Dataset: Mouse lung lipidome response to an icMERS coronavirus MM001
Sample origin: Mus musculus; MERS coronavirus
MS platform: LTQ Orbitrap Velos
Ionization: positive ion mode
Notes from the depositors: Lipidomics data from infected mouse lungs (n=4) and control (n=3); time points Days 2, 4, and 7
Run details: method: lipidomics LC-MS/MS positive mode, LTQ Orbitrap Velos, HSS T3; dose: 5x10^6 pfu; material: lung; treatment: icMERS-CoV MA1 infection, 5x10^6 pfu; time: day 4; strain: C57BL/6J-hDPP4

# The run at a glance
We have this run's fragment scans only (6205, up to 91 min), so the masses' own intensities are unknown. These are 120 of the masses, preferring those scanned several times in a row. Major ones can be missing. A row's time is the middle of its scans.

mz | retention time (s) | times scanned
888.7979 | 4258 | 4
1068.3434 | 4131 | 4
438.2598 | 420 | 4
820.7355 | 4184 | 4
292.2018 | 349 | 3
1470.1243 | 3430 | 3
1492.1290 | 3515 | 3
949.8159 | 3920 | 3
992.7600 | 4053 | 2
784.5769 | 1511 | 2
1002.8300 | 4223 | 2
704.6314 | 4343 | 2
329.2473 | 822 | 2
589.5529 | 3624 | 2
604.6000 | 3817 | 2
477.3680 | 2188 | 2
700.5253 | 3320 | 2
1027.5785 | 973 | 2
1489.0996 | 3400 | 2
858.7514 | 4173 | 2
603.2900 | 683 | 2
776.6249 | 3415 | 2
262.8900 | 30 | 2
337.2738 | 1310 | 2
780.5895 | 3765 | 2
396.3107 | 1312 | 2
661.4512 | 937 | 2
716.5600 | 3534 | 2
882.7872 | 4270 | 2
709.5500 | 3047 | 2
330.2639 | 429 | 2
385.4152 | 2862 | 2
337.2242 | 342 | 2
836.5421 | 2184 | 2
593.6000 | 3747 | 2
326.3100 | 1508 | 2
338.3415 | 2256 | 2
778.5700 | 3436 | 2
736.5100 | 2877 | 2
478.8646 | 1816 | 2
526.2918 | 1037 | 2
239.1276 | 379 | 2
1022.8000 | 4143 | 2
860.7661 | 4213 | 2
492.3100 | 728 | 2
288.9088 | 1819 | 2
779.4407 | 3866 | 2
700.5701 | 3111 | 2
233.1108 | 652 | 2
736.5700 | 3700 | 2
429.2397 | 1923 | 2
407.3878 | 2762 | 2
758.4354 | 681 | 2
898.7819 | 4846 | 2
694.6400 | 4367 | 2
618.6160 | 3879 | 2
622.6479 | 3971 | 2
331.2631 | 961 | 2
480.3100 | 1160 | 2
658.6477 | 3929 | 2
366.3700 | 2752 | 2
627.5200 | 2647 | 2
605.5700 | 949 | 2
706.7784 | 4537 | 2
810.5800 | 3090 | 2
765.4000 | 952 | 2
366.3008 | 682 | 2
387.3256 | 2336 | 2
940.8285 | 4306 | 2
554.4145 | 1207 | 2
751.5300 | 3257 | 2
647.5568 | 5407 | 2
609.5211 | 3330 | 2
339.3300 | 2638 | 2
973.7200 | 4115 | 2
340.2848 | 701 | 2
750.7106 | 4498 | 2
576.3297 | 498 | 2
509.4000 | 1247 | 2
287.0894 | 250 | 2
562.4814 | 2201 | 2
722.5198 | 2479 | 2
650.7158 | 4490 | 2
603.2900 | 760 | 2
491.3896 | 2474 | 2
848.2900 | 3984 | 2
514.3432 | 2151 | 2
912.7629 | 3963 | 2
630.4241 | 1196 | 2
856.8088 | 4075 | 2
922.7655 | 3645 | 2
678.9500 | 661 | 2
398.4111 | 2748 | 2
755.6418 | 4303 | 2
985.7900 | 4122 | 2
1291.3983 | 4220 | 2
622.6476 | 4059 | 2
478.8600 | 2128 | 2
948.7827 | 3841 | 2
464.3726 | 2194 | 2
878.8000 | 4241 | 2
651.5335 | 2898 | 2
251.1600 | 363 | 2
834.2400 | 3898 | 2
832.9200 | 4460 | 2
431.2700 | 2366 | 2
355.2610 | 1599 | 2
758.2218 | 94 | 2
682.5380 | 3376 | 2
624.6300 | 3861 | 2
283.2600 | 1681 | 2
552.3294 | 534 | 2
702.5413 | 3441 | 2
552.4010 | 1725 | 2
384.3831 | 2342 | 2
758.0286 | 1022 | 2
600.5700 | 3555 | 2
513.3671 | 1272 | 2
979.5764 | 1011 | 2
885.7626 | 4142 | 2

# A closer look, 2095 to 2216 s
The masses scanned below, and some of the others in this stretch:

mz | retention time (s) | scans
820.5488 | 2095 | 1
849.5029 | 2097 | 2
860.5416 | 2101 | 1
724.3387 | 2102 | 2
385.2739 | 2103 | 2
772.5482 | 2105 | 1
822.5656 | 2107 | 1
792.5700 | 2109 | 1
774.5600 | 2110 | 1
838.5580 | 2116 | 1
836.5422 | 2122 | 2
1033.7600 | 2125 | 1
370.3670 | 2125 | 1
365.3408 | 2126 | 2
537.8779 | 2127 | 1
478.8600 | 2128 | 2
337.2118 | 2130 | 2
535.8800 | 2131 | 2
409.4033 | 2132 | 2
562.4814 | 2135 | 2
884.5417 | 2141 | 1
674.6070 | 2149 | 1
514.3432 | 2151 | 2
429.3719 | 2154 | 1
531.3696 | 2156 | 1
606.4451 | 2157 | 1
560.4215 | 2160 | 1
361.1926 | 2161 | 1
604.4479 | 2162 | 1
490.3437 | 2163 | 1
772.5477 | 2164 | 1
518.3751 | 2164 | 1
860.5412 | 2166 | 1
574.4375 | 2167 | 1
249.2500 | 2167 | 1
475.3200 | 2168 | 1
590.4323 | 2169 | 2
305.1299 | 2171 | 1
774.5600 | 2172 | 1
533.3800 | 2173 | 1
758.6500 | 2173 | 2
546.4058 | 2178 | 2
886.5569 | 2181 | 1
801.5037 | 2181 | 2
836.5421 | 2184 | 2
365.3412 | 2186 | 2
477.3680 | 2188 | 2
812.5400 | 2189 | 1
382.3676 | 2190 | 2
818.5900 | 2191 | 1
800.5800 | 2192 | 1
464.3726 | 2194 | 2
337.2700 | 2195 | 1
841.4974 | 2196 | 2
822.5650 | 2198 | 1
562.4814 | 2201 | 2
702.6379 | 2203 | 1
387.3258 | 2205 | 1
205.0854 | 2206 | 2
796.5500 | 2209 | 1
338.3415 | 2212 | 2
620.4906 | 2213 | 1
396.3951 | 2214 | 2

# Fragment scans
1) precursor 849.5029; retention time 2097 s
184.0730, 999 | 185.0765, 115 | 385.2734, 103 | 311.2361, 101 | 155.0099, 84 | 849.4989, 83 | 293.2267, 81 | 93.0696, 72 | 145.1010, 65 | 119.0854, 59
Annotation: Small ions: 145.1010 C11H13+, 119.0854 C9H11+, 93.0696 C7H9+.

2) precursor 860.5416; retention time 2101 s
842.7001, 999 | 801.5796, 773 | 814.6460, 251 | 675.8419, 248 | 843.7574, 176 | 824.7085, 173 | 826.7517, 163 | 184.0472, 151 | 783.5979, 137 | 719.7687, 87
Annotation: Best ion formula, uncertain: C48H79NO10P+. This ion alone may not settle the call. Some main peaks are unassigned, so the spectrum may be mixed.

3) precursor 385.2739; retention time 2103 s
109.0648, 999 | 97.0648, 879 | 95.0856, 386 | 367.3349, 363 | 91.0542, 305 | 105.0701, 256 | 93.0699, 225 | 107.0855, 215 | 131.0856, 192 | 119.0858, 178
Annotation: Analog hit: testosterone acetate | CC(=O)OC1CCC2C3CCC4=CC(=O)CCC4(C)C3CCC12C | [M+H]+ | delta +54.0470 | +C4H6. 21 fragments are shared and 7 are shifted. Likely C25H36O3, observed as [M+H]+. The link is tentative.
Peak assignments:
  131.0856 C10H11+
  119.0858 C9H11+
  109.0648 C7H9O+
  107.0855 C8H11+
  105.0701 C8H9+
  97.0648 C6H9O+
  95.0856 C7H11+
  93.0699 C7H9+
  91.0542 C7H7+

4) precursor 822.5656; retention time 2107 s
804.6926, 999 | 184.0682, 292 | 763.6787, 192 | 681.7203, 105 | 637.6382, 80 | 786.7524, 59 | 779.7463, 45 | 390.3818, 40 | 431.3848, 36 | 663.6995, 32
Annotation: Best ion formula, uncertain: C46H81NO9P+. Some main peaks are unassigned, so the spectrum may be mixed.

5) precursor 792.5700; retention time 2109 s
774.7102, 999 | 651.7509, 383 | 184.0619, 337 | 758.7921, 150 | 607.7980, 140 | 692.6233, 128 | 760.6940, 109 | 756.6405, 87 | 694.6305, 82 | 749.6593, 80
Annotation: Best ion formula, uncertain: C42H83NO10P+. Some main peaks are unassigned, so the spectrum may be mixed.

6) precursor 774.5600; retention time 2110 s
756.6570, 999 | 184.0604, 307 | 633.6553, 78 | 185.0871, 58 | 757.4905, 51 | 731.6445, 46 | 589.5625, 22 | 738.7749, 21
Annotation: Best ion formula, uncertain: C42H81NO9P+. A better scan would help confirm this. Some main peaks are unassigned, so the spectrum may be mixed.

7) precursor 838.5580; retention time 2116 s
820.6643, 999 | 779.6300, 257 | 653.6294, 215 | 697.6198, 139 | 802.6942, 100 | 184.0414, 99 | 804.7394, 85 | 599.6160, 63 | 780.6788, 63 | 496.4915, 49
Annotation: Best ion formula, uncertain: C46H81NO10P+. Some main peaks are unassigned, so the spectrum may be mixed.

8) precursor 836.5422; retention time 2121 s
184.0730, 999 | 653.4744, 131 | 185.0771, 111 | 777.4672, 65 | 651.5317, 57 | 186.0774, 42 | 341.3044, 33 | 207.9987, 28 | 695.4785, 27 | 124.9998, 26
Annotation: Tentatively CCCc1oc(CCCCCCCCC(=O)OCC(COP(=O)([O-])OCC[N+](C)(C)C)OC(=O)CCCC=CCC=CCC=CCC=CCCCCCO)c(C)c1C or a related isomer (C46H78NO10P, [M+H]+). Confidence 0.51. Class: Glycerophospholipids.
Peak assignments:
  777.4672 C43H70O10P+
  184.0730 C5H15NO4P+

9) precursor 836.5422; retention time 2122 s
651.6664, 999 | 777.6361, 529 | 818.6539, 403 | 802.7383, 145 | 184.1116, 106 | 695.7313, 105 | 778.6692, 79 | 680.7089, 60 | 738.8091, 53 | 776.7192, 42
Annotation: Composition C46H79NO10P+; not identified further. A better scan would help confirm this. Some main peaks are unassigned, so the spectrum may be mixed.

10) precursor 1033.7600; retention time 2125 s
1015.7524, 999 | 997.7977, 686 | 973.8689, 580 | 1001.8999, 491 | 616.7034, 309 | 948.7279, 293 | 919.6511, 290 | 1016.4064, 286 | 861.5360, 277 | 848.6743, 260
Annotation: Precursor loses H2O to 1015.7524.

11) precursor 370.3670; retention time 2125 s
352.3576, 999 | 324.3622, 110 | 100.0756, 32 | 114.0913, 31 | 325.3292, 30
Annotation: Likely formula C23H47NO2 ([M+H]+, ion C23H48NO2+). Confidence 0.88.
Peak assignments:
  352.3576 C23H46NO+
  324.3622 C22H46N+

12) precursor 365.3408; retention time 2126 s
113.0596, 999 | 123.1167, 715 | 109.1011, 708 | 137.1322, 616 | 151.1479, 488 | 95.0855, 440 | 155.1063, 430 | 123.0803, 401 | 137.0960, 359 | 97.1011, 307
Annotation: Tentative formulas, best first: C24H45O2+ 0.84. If C24H45O2+: assigned ions: 155.1063 C9H15O2+, 151.1479 C11H19+, 137.1322 C10H17+, 137.0960 C9H13O+, 123.1167 C9H15+, 123.0803 C8H11O+, 113.0596 C6H9O2+, 109.1011 C8H13+, 97.1011 C7H13+, 95.0855 C7H11+.

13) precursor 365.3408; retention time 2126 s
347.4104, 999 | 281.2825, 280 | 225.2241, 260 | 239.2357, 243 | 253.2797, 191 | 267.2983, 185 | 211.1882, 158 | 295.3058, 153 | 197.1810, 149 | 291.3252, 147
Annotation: Composition C24H45O2+; not identified further. A better scan would help confirm this. Some main peaks are unassigned, so the spectrum may be mixed.

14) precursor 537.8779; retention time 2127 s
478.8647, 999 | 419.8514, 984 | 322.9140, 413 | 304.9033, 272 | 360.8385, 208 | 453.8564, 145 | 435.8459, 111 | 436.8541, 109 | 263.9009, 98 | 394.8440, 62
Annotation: Likely inorganic or metal-containing ion. Confidence 0.80.

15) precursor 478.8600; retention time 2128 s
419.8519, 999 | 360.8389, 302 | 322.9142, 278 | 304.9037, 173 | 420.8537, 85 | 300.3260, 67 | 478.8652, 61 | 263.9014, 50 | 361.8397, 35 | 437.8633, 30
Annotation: Likely inorganic or metal-containing ion. Confidence 0.80.

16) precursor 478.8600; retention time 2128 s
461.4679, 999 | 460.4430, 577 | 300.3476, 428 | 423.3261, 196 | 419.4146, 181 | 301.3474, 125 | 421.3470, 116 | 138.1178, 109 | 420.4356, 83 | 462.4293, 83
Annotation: Likely inorganic or metal-containing ion. A better scan would help confirm this. Confidence 0.78.

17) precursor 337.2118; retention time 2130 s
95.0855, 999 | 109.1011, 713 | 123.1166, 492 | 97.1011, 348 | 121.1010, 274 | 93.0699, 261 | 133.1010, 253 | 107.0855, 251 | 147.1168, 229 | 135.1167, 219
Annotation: Tentative formulas, best first: C18H29N2O4+ 0.45. Small ions: 147.1168 C11H15+, 135.1167 C10H15+, 133.1010 C10H13+, 123.1166 C9H15+, 121.1010 C9H13+, 109.1011 C8H13+, 107.0855 C8H11+, 97.1011 C7H13+, 95.0855 C7H11+, 93.0699 C7H9+.

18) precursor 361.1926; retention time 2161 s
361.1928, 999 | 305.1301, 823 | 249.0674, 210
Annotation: Best ion formula, uncertain: C21H30O3P+. Confidence 0.63. Class: Benzene and substituted derivatives.
Structure candidates for C21H29O3P [M+H]+, most likely first:
  CC(C)(C)c1ccc(OP(C)(=O)Oc2ccc(C(C)(C)C)cc2)cc1 (0.19)
  CC(C)(C)c1ccccc1OP(C)(=O)Oc1ccccc1C(C)(C)C (in silico) (0.03)
  other (0.78)
Peak assignments:
  361.1928 C21H30O3P+ precursor
  305.1301 C17H22O3P+
  249.0674 C13H14O3P+

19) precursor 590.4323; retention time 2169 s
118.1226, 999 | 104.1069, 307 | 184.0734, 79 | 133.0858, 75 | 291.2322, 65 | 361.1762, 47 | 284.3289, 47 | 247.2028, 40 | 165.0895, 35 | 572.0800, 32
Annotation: Small ions: 118.1226 C6H16NO+, 104.1069 C5H14NO+. Possible markers: 104.1069 (choline).

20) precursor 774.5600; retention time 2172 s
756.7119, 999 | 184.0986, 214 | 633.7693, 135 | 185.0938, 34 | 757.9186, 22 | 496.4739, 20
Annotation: Best ion formula, uncertain: C42H81NO9P+. Some main peaks are unassigned, so the spectrum may be mixed.

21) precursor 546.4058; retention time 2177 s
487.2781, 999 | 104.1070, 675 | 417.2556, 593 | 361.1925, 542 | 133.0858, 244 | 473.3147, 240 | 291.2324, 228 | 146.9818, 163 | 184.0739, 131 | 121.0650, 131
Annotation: Small ions: 104.1070 C5H14NO+. Possible markers: 104.1070 (choline).

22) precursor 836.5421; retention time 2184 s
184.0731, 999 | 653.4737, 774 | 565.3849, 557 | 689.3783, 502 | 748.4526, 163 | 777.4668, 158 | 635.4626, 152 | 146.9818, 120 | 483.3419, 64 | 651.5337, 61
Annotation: Best ion formula, uncertain: C44H80NNaO10P+. Confidence 0.70.
Peak assignments:
  777.4668 C41H71NaO10P+
  748.4526 C39H68NNaO9P+
  146.9818 C2H5NaO4P+

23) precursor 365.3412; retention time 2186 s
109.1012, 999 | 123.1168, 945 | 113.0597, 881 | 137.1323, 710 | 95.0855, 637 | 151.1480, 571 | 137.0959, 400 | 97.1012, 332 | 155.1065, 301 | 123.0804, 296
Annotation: Composition C24H45O2+; not identified further. Confidence 0.96.
Peak assignments:
  155.1065 C9H15O2+
  151.1480 C11H19+
  137.1323 C10H17+
  137.0959 C9H13O+
  123.1168 C9H15+
  123.0804 C8H11O+
  113.0597 C6H9O2+
  109.1012 C8H13+
  97.1012 C7H13+
  95.0855 C7H11+

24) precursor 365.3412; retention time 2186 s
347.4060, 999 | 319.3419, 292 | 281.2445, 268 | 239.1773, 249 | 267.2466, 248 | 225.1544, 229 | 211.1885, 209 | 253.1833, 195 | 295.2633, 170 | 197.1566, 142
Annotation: Composition C24H45O2+; not identified further. A better scan would help confirm this. Some main peaks are unassigned, so the spectrum may be mixed.

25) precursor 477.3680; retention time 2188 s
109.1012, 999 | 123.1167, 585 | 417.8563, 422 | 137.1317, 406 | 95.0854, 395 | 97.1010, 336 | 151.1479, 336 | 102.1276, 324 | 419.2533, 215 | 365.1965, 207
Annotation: Small ions: 151.1479 C11H19+, 123.1167 C9H15+, 109.1012 C8H13+, 102.1276 C6H16N+, 97.1010 C7H13+, 95.0854 C7H11+.

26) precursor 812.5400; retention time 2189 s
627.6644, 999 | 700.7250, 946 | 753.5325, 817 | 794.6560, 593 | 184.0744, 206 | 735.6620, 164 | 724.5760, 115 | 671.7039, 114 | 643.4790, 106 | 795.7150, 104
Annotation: Best ion formula, uncertain: C44H79NO10P+. A better scan would help confirm this. Some main peaks are unassigned, so the spectrum may be mixed.

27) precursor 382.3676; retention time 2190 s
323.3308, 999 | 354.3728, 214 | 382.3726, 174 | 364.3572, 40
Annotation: Likely formula C24H47NO2 ([M+H]+, ion C24H48NO2+). Confidence 0.94.
Peak assignments:
  354.3728 C23H48NO+
  323.3308 C22H43O+

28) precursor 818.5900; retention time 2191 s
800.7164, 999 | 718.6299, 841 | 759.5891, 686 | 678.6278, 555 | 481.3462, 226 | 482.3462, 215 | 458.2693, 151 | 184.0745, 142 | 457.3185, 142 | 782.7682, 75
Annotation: Best ion formula, uncertain: C44H85NO10P+. Confidence 0.52.
Peak assignments:
  759.5891 C43H84O8P+
  482.3462 C27H48NO6+
  481.3462 C28H50O4P+
  458.2693 C23H41NO6P+
  457.3185 C25H45O7+

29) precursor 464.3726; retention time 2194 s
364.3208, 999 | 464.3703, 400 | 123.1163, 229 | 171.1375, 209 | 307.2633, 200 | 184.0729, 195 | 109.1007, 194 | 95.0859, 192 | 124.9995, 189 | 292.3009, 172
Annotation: Best ion formula, uncertain: C28H50NO4+. Confidence 0.65.
Peak assignments:
  464.3703 C28H50NO4+ precursor
  364.3208 C23H42NO2+
  307.2633 C20H35O2+
  292.3009 C20H38N+
  171.1375 C10H19O2+
  123.1163 C9H15+
  109.1007 C8H13+
  95.0859 C7H11+

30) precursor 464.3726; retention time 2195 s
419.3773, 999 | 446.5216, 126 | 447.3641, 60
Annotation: Best ion formula, uncertain: C28H50NO4+. Confidence 0.79.
Peak assignments:
  419.3773 C27H49NO2+•

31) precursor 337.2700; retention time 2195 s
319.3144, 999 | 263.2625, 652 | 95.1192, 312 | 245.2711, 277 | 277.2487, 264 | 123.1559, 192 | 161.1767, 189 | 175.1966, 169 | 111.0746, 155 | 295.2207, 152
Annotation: Precursor loses C2H4O2 to 277.2487. Small ions: 161.1767 C7H21N4+.

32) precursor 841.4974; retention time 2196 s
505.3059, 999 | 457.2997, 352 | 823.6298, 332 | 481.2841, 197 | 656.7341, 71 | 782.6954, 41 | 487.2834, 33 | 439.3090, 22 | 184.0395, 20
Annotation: Best ion formula, uncertain: C46H75NaO10P+.

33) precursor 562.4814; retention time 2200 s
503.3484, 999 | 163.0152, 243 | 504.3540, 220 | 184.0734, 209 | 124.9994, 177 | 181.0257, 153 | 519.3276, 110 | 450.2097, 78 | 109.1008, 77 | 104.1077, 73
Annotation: Small ions: 109.1008 C8H13+, 104.1077 C5H14NO+.

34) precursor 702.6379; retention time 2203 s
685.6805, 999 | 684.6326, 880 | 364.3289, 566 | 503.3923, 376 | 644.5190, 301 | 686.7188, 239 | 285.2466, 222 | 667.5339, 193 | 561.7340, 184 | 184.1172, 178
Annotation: Best ion formula, uncertain: C45H84NO4+.

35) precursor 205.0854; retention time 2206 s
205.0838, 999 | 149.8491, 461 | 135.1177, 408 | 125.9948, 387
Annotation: Best ion formula, uncertain: C12H13O3+.

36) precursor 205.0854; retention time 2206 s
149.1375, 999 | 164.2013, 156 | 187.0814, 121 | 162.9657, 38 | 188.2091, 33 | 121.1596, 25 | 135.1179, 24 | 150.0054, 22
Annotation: Best ion formula, uncertain: C12H13O3+. A better scan would help confirm this. Some main peaks are unassigned, so the spectrum may be mixed.

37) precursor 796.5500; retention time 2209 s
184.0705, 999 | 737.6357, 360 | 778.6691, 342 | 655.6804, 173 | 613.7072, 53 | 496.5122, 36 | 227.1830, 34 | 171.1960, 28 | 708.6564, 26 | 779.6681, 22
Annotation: Best ion formula, uncertain: C44H79NO9P+.

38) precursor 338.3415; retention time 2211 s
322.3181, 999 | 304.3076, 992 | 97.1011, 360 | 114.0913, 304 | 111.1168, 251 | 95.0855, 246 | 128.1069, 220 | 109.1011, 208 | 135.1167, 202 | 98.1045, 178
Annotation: Composition C22H44NO+; not identified further. Confidence 0.92.
Peak assignments:
  135.1167 C10H15+
  128.1069 C7H14NO+
  114.0913 C6H12NO+
  111.1168 C8H15+
  109.1011 C8H13+
  97.1011 C7H13+
  95.0855 C7H11+

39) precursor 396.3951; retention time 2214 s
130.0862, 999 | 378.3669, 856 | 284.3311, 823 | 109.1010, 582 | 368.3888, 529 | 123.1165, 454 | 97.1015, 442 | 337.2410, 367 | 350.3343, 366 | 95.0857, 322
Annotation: Small ions: 123.1165 C9H15+, 109.1010 C8H13+, 97.1015 C7H13+, 95.0857 C7H11+.

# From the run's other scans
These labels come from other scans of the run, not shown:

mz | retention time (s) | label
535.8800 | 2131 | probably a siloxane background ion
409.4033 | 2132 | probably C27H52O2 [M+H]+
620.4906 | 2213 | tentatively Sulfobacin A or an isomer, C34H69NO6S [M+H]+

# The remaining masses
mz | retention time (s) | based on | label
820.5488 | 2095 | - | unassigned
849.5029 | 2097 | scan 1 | unassigned
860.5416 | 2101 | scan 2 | tentatively C48H79NO10P+ (the spectrum may be mixed)
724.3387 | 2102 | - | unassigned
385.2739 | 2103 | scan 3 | probably C25H36O3 [M+H]+
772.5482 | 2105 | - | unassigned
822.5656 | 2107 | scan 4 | tentatively C46H81NO9P+ (the spectrum may be mixed)
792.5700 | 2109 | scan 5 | tentatively C42H83NO10P+ (the spectrum may be mixed)
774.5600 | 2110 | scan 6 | tentatively C42H81NO9P+ (the spectrum may be mixed)
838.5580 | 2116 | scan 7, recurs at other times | tentatively C46H81NO10P+ (the spectrum may be mixed) (perhaps background, or a peak's tail)
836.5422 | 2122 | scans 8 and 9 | tentatively CCCc1oc(CCCCCCCCC(=O)OCC(COP(=O)([O-])OCC[N+](C)(C)C)OC(=O)CCCC=CCC=CCC=CCC=CCCCCCO)c(C)c1C or an isomer, C46H78NO10P [M+H]+
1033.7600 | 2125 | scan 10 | unassigned
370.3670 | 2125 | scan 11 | probably C23H47NO2 [M+H]+
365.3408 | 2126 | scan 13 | probably C24H45O2+ (the spectrum may be mixed)
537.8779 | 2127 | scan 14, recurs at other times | probably an inorganic or metal-containing ion (perhaps background, or a peak's tail)
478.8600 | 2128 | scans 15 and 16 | probably an inorganic or metal-containing ion
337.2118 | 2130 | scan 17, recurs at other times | unassigned (perhaps background, or a peak's tail)
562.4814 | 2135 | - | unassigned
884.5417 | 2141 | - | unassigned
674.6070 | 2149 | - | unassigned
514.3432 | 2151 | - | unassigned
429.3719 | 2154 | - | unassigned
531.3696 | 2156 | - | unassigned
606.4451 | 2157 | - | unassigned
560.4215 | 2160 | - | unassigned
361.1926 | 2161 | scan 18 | tentatively C21H30O3P+
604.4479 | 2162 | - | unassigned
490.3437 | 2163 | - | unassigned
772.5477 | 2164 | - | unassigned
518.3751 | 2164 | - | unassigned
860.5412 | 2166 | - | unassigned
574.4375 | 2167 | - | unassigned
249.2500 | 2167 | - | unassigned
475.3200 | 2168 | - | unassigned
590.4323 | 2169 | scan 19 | unassigned
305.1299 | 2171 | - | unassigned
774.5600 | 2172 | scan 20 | tentatively C42H81NO9P+ (the spectrum may be mixed)
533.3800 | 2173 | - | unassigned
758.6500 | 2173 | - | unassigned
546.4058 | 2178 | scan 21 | unassigned
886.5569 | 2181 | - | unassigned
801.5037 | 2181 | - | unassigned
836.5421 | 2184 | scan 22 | tentatively C44H80NNaO10P+
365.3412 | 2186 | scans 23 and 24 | C24H45O2+
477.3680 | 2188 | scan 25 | unassigned
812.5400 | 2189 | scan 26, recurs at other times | tentatively C44H79NO10P+ (the spectrum may be mixed) (perhaps background, or a peak's tail)
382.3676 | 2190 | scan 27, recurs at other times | probably C24H47NO2 [M+H]+ (perhaps background, or a peak's tail)
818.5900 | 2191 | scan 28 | tentatively C44H85NO10P+
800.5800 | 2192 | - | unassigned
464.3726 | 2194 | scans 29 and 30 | tentatively C28H50NO4+
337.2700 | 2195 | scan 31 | unassigned
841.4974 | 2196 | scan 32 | tentatively C46H75NaO10P+
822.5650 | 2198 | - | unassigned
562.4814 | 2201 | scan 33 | unassigned
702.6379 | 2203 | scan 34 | tentatively C45H84NO4+
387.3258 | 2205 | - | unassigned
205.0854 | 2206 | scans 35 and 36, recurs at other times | tentatively C12H13O3+ (perhaps background, or a peak's tail)
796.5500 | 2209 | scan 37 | tentatively C44H79NO9P+
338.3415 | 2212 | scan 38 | C22H44NO+
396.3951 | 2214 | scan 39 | unassigned